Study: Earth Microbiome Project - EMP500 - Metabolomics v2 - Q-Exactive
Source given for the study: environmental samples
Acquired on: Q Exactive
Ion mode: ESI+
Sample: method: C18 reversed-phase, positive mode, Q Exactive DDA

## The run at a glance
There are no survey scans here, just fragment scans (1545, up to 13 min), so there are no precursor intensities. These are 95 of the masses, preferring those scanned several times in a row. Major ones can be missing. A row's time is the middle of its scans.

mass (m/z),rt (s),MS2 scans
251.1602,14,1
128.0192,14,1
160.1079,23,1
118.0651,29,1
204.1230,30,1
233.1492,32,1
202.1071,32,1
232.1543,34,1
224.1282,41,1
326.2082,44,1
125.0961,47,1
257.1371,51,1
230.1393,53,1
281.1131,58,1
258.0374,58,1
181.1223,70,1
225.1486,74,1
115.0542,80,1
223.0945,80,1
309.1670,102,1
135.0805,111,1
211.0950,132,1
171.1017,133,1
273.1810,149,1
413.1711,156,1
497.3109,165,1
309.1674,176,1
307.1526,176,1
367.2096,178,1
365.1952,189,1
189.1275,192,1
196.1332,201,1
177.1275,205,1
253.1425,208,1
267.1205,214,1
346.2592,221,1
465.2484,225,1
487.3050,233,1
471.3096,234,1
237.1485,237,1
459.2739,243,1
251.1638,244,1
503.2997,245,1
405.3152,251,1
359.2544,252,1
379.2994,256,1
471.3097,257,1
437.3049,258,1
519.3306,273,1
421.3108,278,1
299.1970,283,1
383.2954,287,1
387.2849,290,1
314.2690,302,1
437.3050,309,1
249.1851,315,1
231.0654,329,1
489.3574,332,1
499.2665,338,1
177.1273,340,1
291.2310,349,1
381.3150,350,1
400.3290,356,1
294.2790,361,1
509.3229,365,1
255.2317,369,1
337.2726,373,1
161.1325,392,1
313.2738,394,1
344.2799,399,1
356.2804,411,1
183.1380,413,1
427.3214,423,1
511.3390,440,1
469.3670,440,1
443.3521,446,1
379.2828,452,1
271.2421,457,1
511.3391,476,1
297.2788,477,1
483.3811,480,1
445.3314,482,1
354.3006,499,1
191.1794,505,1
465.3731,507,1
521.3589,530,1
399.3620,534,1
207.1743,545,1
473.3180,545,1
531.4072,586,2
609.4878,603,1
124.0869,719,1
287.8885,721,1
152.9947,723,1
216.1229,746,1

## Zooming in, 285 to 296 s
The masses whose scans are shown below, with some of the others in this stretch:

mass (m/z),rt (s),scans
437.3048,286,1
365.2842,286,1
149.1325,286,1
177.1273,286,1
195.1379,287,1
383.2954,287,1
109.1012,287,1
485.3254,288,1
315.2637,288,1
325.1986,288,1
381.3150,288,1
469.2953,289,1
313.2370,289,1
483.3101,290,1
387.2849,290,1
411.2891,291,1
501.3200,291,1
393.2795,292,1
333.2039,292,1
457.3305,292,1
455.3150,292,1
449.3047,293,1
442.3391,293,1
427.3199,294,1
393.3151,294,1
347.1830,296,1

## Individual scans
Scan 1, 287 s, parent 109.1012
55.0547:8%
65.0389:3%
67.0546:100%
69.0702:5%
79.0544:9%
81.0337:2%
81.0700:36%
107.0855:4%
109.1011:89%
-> The ion is C8H13+.
Peak assignments:
m/z 109.1011 C8H13+ precursor
m/z 81.0700 C6H9+
m/z 79.0544 C6H7+
m/z 69.0702 C5H9+
m/z 67.0546 C5H7+
m/z 55.0547 C4H7+

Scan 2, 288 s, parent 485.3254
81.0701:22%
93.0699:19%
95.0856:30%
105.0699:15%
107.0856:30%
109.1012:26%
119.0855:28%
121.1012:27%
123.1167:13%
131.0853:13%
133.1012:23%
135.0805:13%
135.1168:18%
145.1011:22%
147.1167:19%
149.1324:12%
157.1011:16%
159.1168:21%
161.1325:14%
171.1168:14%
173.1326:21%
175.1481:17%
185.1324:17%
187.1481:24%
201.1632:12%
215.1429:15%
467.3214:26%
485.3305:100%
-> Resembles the [M+H]+ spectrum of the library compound (CC1(C(=O)O)CCC2(C)CCC3(C)C(=C2C1)CC(=O)C1C2(C)CCC(=O)C(C)(C)C2CCC13C, m/z 469.3312); the precursor differs by +O. Likely C30H44O5, observed as [M+H]+. Most simply an extra oxygen (hydroxylated or oxidized form), position undetermined. Treat the relationship as a lead only.
Peak assignments:
m/z 485.3305 C30H45O5+ precursor
m/z 215.1429 C15H19O+
m/z 187.1481 C14H19+
m/z 175.1481 C13H19+
m/z 171.1168 C13H15+
m/z 157.1011 C12H13+
m/z 135.0805 C9H11O+
m/z 119.0855 C9H11+
m/z 109.1012 C8H13+
m/z 107.0856 C8H11+
m/z 105.0699 C8H9+
m/z 95.0856 C7H11+
m/z 93.0699 C7H9+
m/z 81.0701 C6H9+

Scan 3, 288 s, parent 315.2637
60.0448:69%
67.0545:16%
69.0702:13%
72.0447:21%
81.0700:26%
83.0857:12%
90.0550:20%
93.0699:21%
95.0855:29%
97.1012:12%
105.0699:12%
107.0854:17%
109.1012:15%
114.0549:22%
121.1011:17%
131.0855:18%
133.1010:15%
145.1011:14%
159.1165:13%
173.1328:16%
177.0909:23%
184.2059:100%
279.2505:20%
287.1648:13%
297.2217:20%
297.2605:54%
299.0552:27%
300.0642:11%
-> By mass alone: 114.0549 C5H8NO2+, 109.1012 C8H13+, 107.0854 C8H11+, 105.0699 C8H9+, 97.1012 C7H13+, 95.0855 C7H11+, 93.0699 C7H9+, 90.0550 C3H8NO2+, 83.0857 C6H11+, 81.0700 C6H9+, 72.0447 C3H6NO+, 69.0702 C5H9+, 67.0545 C5H7+, 60.0448 C2H6NO+.

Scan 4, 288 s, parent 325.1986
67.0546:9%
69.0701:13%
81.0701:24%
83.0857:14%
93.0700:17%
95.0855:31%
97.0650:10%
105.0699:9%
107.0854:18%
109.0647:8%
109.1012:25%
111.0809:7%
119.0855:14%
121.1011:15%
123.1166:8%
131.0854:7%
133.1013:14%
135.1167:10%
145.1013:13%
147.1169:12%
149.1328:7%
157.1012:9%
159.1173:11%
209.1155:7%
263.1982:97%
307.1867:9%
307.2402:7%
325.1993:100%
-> By mass alone: 157.1012 C12H13+, 119.0855 C9H11+, 111.0809 C7H11O+, 109.1012 C8H13+, 109.0647 C7H9O+, 107.0854 C8H11+, 105.0699 C8H9+, 97.0650 C6H9O+, 95.0855 C7H11+, 93.0700 C7H9+, 83.0857 C6H11+, 81.0701 C6H9+, 69.0701 C5H9+, 67.0546 C5H7+. Formula candidates: C16H30NaO5+, score 0.11.

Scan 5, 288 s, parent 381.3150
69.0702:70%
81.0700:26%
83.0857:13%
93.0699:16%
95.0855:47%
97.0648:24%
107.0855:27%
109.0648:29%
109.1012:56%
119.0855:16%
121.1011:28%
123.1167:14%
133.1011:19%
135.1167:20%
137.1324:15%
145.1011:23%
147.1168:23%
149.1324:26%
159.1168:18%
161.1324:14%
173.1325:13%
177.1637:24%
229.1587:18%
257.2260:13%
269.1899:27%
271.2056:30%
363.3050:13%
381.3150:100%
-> Tentative composition C27H41O+.
Peak assignments:
m/z 381.3150 C27H41O+ precursor
m/z 363.3050 C27H39+
m/z 271.2056 C19H27O+
m/z 269.1899 C19H25O+
m/z 257.2260 C19H29+
m/z 229.1587 C16H21O+
m/z 177.1637 C13H21+
m/z 137.1324 C10H17+
m/z 119.0855 C9H11+
m/z 109.1012 C8H13+
m/z 109.0648 C7H9O+
m/z 107.0855 C8H11+
m/z 97.0648 C6H9O+
m/z 95.0855 C7H11+
m/z 93.0699 C7H9+
m/z 83.0857 C6H11+
m/z 81.0700 C6H9+
m/z 69.0702 C5H9+
Ranked candidates:
C=C1CCC(O)CC1=CC=C1CCCC2(C)C1CCC2C(C)C=CCC(C)(C)O as [M+H-H2O]+ 16%
Secalciferol, C=C1CCC(O)CC1=CC=C1CCCC2(C)C1CCC2C(C)CCC(O)C(C)(C)O as [M+H-2H2O]+ 4%
something else 80%

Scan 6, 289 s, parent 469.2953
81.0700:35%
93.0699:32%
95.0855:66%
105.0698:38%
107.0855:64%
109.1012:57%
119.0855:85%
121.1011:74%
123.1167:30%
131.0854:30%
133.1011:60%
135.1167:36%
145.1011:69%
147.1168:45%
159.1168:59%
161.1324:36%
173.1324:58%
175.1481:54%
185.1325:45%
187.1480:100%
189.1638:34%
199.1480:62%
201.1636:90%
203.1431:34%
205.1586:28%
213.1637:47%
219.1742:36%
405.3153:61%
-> Tentative composition C29H41O5+.
Peak assignments:
m/z 219.1742 C15H23O+
m/z 213.1637 C16H21+
m/z 205.1586 C14H21O+
m/z 203.1431 C14H19O+
m/z 201.1636 C15H21+
m/z 199.1480 C15H19+
m/z 189.1638 C14H21+
m/z 187.1480 C14H19+
m/z 185.1325 C14H17+
m/z 175.1481 C13H19+
m/z 119.0855 C9H11+
m/z 109.1012 C8H13+
m/z 107.0855 C8H11+
m/z 105.0698 C8H9+
m/z 95.0855 C7H11+
m/z 93.0699 C7H9+
m/z 81.0700 C6H9+

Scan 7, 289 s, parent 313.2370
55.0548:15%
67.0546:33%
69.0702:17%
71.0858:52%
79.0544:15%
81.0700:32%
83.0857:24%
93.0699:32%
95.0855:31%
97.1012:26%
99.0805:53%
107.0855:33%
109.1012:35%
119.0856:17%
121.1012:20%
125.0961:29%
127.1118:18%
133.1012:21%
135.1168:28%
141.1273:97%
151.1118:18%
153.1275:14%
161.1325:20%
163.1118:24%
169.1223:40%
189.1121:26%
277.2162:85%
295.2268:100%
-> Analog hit: FA 18:2;O3 | [M+H-H2O]+ | delta +2.0157 | +H2. Ion formula C18H33O4+. The formula is firmer than the structure.
Peak assignments:
m/z 295.2268 C18H31O3+
m/z 277.2162 C18H29O2+
m/z 163.1118 C11H15O+
m/z 153.1275 C10H17O+
m/z 151.1118 C10H15O+
m/z 127.1118 C8H15O+
m/z 125.0961 C8H13O+
m/z 119.0856 C9H11+
m/z 109.1012 C8H13+
m/z 107.0855 C8H11+
m/z 99.0805 C6H11O+
m/z 97.1012 C7H13+
m/z 95.0855 C7H11+
m/z 93.0699 C7H9+
m/z 83.0857 C6H11+
m/z 81.0700 C6H9+
m/z 79.0544 C6H7+
m/z 71.0858 C5H11+
m/z 69.0702 C5H9+
m/z 67.0546 C5H7+
m/z 55.0548 C4H7+

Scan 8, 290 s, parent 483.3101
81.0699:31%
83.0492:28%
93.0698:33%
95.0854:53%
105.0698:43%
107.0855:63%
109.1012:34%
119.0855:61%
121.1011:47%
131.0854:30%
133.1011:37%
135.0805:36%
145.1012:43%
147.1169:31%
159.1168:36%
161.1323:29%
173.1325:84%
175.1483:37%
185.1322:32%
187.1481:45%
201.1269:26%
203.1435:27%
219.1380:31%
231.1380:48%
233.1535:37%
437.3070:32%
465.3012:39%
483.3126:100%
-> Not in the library, but it fragments like a known compound (CC1(C(=O)O)CCC2(C)CCC3(C)C(=C2C1)CC(=O)C1C2(C)CCC(=O)C(C)(C)C2CCC13C) offset by +13.9793 = +O -H2. Likely C30H42O5, observed as [M+H]+. Probably CH2 oxidized to a carbonyl; the site is not known. The scaffold is a hypothesis.
Peak assignments:
m/z 483.3126 C30H43O5+ precursor
m/z 465.3012 C30H41O4+
m/z 231.1380 C15H19O2+
m/z 203.1435 C14H19O+
m/z 201.1269 C14H17O+
m/z 187.1481 C14H19+
m/z 175.1483 C13H19+
m/z 135.0805 C9H11O+
m/z 119.0855 C9H11+
m/z 109.1012 C8H13+
m/z 107.0855 C8H11+
m/z 105.0698 C8H9+
m/z 95.0854 C7H11+
m/z 93.0698 C7H9+
m/z 83.0492 C5H7O+
m/z 81.0699 C6H9+

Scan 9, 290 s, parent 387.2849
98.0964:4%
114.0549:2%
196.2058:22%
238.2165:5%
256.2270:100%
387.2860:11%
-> Best formula C20H38N2O5 as [M+H]+; not identified further.
Peak assignments:
m/z 387.2860 C20H39N2O5+ precursor
m/z 256.2270 C15H30NO2+
m/z 238.2165 C15H28NO+
m/z 196.2058 C13H26N+
m/z 98.0964 C6H12N+

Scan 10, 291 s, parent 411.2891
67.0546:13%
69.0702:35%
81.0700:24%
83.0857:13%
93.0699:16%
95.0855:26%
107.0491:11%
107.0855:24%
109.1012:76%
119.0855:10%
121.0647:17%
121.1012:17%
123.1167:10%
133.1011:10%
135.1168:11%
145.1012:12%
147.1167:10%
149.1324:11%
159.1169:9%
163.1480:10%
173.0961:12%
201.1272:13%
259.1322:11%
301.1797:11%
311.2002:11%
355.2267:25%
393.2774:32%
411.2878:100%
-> The ion is C27H39O3+.
Peak assignments:
m/z 411.2878 C27H39O3+ precursor
m/z 355.2267 C23H31O3+
m/z 311.2002 C21H27O2+
m/z 301.1797 C19H25O3+
m/z 259.1322 C16H19O3+
m/z 201.1272 C14H17O+
m/z 173.0961 C12H13O+
m/z 163.1480 C12H19+
m/z 121.0647 C8H9O+
m/z 119.0855 C9H11+
m/z 109.1012 C8H13+
m/z 107.0855 C8H11+
m/z 107.0491 C7H7O+
m/z 95.0855 C7H11+
m/z 93.0699 C7H9+
m/z 83.0857 C6H11+
m/z 81.0700 C6H9+
m/z 69.0702 C5H9+
m/z 67.0546 C5H7+

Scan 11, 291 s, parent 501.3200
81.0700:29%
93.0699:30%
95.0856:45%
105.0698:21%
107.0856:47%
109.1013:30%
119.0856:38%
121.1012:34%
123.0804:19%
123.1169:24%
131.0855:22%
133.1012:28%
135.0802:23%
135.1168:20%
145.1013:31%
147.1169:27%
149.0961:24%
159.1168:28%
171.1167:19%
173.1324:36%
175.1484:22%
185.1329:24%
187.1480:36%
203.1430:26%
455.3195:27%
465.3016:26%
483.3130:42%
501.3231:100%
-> Tentative composition C30H45O6+.
Peak assignments:
m/z 501.3231 C30H45O6+ precursor
m/z 203.1430 C14H19O+
m/z 187.1480 C14H19+
m/z 185.1329 C14H17+
m/z 175.1484 C13H19+
m/z 171.1167 C13H15+
m/z 149.0961 C10H13O+
m/z 135.0802 C9H11O+
m/z 123.0804 C8H11O+
m/z 119.0856 C9H11+
m/z 109.1013 C8H13+
m/z 107.0856 C8H11+
m/z 105.0698 C8H9+
m/z 95.0856 C7H11+
m/z 93.0699 C7H9+
m/z 81.0700 C6H9+

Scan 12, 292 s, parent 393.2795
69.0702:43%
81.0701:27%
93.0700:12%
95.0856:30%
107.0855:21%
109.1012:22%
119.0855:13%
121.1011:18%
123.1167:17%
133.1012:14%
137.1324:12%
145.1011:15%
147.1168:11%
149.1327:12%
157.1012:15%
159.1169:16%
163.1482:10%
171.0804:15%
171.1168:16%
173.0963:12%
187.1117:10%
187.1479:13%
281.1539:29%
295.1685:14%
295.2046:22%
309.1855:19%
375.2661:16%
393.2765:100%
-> Tentative composition C27H37O2+. This ion alone may not settle the call.
Peak assignments:
m/z 393.2765 C27H37O2+ precursor
m/z 309.1855 C21H25O2+
m/z 295.1685 C20H23O2+
m/z 281.1539 C19H21O2+
m/z 187.1479 C14H19+
m/z 187.1117 C13H15O+
m/z 173.0963 C12H13O+
m/z 171.1168 C13H15+
m/z 171.0804 C12H11O+
m/z 163.1482 C12H19+
m/z 157.1012 C12H13+
m/z 137.1324 C10H17+
m/z 119.0855 C9H11+
m/z 109.1012 C8H13+
m/z 107.0855 C8H11+
m/z 95.0856 C7H11+
m/z 93.0700 C7H9+
m/z 81.0701 C6H9+
m/z 69.0702 C5H9+

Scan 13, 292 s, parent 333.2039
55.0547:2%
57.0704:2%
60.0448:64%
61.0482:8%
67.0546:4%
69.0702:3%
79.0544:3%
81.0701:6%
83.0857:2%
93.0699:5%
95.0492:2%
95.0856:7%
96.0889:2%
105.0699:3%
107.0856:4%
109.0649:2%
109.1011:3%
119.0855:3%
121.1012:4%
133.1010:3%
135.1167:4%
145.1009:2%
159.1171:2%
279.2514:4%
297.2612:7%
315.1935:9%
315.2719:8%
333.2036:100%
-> Tentative composition C18H30NaO4+. A better scan would help confirm this.

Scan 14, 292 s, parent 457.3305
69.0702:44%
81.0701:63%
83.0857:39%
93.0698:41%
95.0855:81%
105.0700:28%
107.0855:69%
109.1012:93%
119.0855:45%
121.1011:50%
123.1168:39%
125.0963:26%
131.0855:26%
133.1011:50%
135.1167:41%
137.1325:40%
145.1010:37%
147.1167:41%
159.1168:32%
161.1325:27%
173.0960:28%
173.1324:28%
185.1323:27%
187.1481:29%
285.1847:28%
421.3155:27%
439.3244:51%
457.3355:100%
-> Level 3: related to the [M+H]+ ion of Ergosterol peroxide, CC(C)C(C)C=CC(C)C1CCC2C1(C)CCC1C23C=CC2(CC(O)CCC12C)OO3, with +CO (+27.9949 Da). Formula C29H44O4, [M+H]+. The scaffold is a hypothesis.
Peak assignments:
m/z 457.3355 C29H45O4+ precursor
m/z 187.1481 C14H19+
m/z 173.0960 C12H13O+
m/z 137.1325 C10H17+
m/z 125.0963 C8H13O+
m/z 119.0855 C9H11+
m/z 109.1012 C8H13+
m/z 107.0855 C8H11+
m/z 105.0700 C8H9+
m/z 95.0855 C7H11+
m/z 93.0698 C7H9+
m/z 83.0857 C6H11+
m/z 81.0701 C6H9+
m/z 69.0702 C5H9+

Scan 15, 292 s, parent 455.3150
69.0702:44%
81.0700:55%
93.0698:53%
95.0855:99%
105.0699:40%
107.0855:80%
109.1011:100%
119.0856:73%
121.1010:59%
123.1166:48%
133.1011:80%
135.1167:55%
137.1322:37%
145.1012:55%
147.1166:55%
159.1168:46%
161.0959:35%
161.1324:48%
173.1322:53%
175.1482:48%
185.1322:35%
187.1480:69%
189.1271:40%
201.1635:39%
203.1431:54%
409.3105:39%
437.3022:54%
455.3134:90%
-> Level 3: related to the [M+H-H2O]+ ion of enoxolone, CC1(C(=O)O)CCC2(C)CCC3(C)C(=CC(=O)C4C5(C)CCC(O)C(C)(C)C5CCC43C)C2C1, with +O -CH2 (+1.9793 Da). That gives C29H43O4+. The scaffold is a hypothesis.
Peak assignments:
m/z 455.3134 C29H43O4+ precursor
m/z 409.3105 C28H41O2+
m/z 203.1431 C14H19O+
m/z 201.1635 C15H21+
m/z 189.1271 C13H17O+
m/z 187.1480 C14H19+
m/z 185.1322 C14H17+
m/z 175.1482 C13H19+
m/z 161.0959 C11H13O+
m/z 119.0856 C9H11+
m/z 109.1011 C8H13+
m/z 107.0855 C8H11+
m/z 105.0699 C8H9+
m/z 95.0855 C7H11+
m/z 93.0698 C7H9+
m/z 81.0700 C6H9+
m/z 69.0702 C5H9+

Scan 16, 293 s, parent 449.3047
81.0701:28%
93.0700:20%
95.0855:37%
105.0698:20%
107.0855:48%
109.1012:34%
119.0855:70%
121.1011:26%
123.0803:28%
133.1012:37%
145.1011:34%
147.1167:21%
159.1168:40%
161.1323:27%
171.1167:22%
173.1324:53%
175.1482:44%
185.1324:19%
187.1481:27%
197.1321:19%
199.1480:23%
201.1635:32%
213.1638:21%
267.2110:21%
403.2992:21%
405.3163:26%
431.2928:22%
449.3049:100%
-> The ion is C30H41O3+.
Peak assignments:
m/z 449.3049 C30H41O3+ precursor
m/z 405.3163 C29H41O+
m/z 403.2992 C29H39O+
m/z 267.2110 C20H27+
m/z 213.1638 C16H21+
m/z 201.1635 C15H21+
m/z 199.1480 C15H19+
m/z 197.1321 C15H17+
m/z 187.1481 C14H19+
m/z 185.1324 C14H17+
m/z 175.1482 C13H19+
m/z 171.1167 C13H15+
m/z 123.0803 C8H11O+
m/z 119.0855 C9H11+
m/z 109.1012 C8H13+
m/z 107.0855 C8H11+
m/z 105.0698 C8H9+
m/z 95.0855 C7H11+
m/z 93.0700 C7H9+
m/z 81.0701 C6H9+

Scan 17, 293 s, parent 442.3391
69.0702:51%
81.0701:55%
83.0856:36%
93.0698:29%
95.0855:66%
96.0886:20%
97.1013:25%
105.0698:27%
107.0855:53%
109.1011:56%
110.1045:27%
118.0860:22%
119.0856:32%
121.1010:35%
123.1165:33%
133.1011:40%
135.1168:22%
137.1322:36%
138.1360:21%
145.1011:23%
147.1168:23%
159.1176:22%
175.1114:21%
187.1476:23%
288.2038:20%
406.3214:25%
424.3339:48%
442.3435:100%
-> Tentative composition C29H45O3+. What was isolated is the M+1 isotope of that ion.

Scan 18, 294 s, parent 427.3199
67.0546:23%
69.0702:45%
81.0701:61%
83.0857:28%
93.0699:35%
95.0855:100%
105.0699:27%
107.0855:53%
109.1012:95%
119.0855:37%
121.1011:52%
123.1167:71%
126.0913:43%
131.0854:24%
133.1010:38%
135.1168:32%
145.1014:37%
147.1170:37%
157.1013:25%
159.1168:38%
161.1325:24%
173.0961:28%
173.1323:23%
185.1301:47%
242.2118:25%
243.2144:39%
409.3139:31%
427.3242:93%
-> By mass alone: 157.1013 C12H13+, 126.0913 C7H12NO+, 119.0855 C9H11+, 109.1012 C8H13+, 107.0855 C8H11+, 105.0699 C8H9+, 95.0855 C7H11+, 93.0699 C7H9+, 83.0857 C6H11+, 81.0701 C6H9+, 69.0702 C5H9+, 67.0546 C5H7+.

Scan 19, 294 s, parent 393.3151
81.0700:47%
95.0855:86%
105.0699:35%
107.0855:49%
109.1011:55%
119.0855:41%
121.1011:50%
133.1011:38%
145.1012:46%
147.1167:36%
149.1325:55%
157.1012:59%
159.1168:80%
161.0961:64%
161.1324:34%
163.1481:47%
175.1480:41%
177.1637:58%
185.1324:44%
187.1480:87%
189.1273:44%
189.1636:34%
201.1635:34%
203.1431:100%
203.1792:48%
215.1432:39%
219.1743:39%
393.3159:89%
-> The ion is C28H41O+.
Peak assignments:
m/z 393.3159 C28H41O+ precursor
m/z 219.1743 C15H23O+
m/z 215.1432 C15H19O+
m/z 203.1792 C15H23+
m/z 203.1431 C14H19O+
m/z 201.1635 C15H21+
m/z 189.1636 C14H21+
m/z 189.1273 C13H17O+
m/z 187.1480 C14H19+
m/z 185.1324 C14H17+
m/z 177.1637 C13H21+
m/z 175.1480 C13H19+
m/z 163.1481 C12H19+
m/z 161.0961 C11H13O+
m/z 157.1012 C12H13+
m/z 119.0855 C9H11+
m/z 109.1011 C8H13+
m/z 107.0855 C8H11+
m/z 105.0699 C8H9+
m/z 95.0855 C7H11+
m/z 81.0700 C6H9+

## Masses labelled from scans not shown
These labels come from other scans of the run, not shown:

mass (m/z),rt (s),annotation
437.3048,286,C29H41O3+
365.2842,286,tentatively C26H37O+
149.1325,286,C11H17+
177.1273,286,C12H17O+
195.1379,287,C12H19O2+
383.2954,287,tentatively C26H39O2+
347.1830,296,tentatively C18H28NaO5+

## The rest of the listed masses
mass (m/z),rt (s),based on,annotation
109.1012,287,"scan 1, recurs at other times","C8H13+ (perhaps background, or a peak's tail)"
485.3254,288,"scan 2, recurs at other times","probably C30H44O5 [M+H]+ (perhaps background, or a peak's tail)"
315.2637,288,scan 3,unknown
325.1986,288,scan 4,unknown
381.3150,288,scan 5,tentatively C27H41O+
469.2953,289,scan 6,tentatively C29H41O5+
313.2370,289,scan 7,C18H33O4+
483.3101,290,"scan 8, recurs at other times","probably C30H42O5 [M+H]+ (perhaps background, or a peak's tail)"
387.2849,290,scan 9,probably C20H38N2O5 [M+H]+
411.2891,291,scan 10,C27H39O3+
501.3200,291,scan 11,tentatively C30H45O6+
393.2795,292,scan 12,tentatively C27H37O2+
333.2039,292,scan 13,tentatively C18H30NaO4+
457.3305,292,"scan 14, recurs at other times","probably C29H44O4 [M+H]+ (perhaps background, or a peak's tail)"
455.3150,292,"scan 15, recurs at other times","C29H43O4+ (perhaps background, or a peak's tail)"
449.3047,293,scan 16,C30H41O3+
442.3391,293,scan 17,perhaps an isotope peak of C29H45O3+
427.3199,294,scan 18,unknown
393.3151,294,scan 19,C28H41O+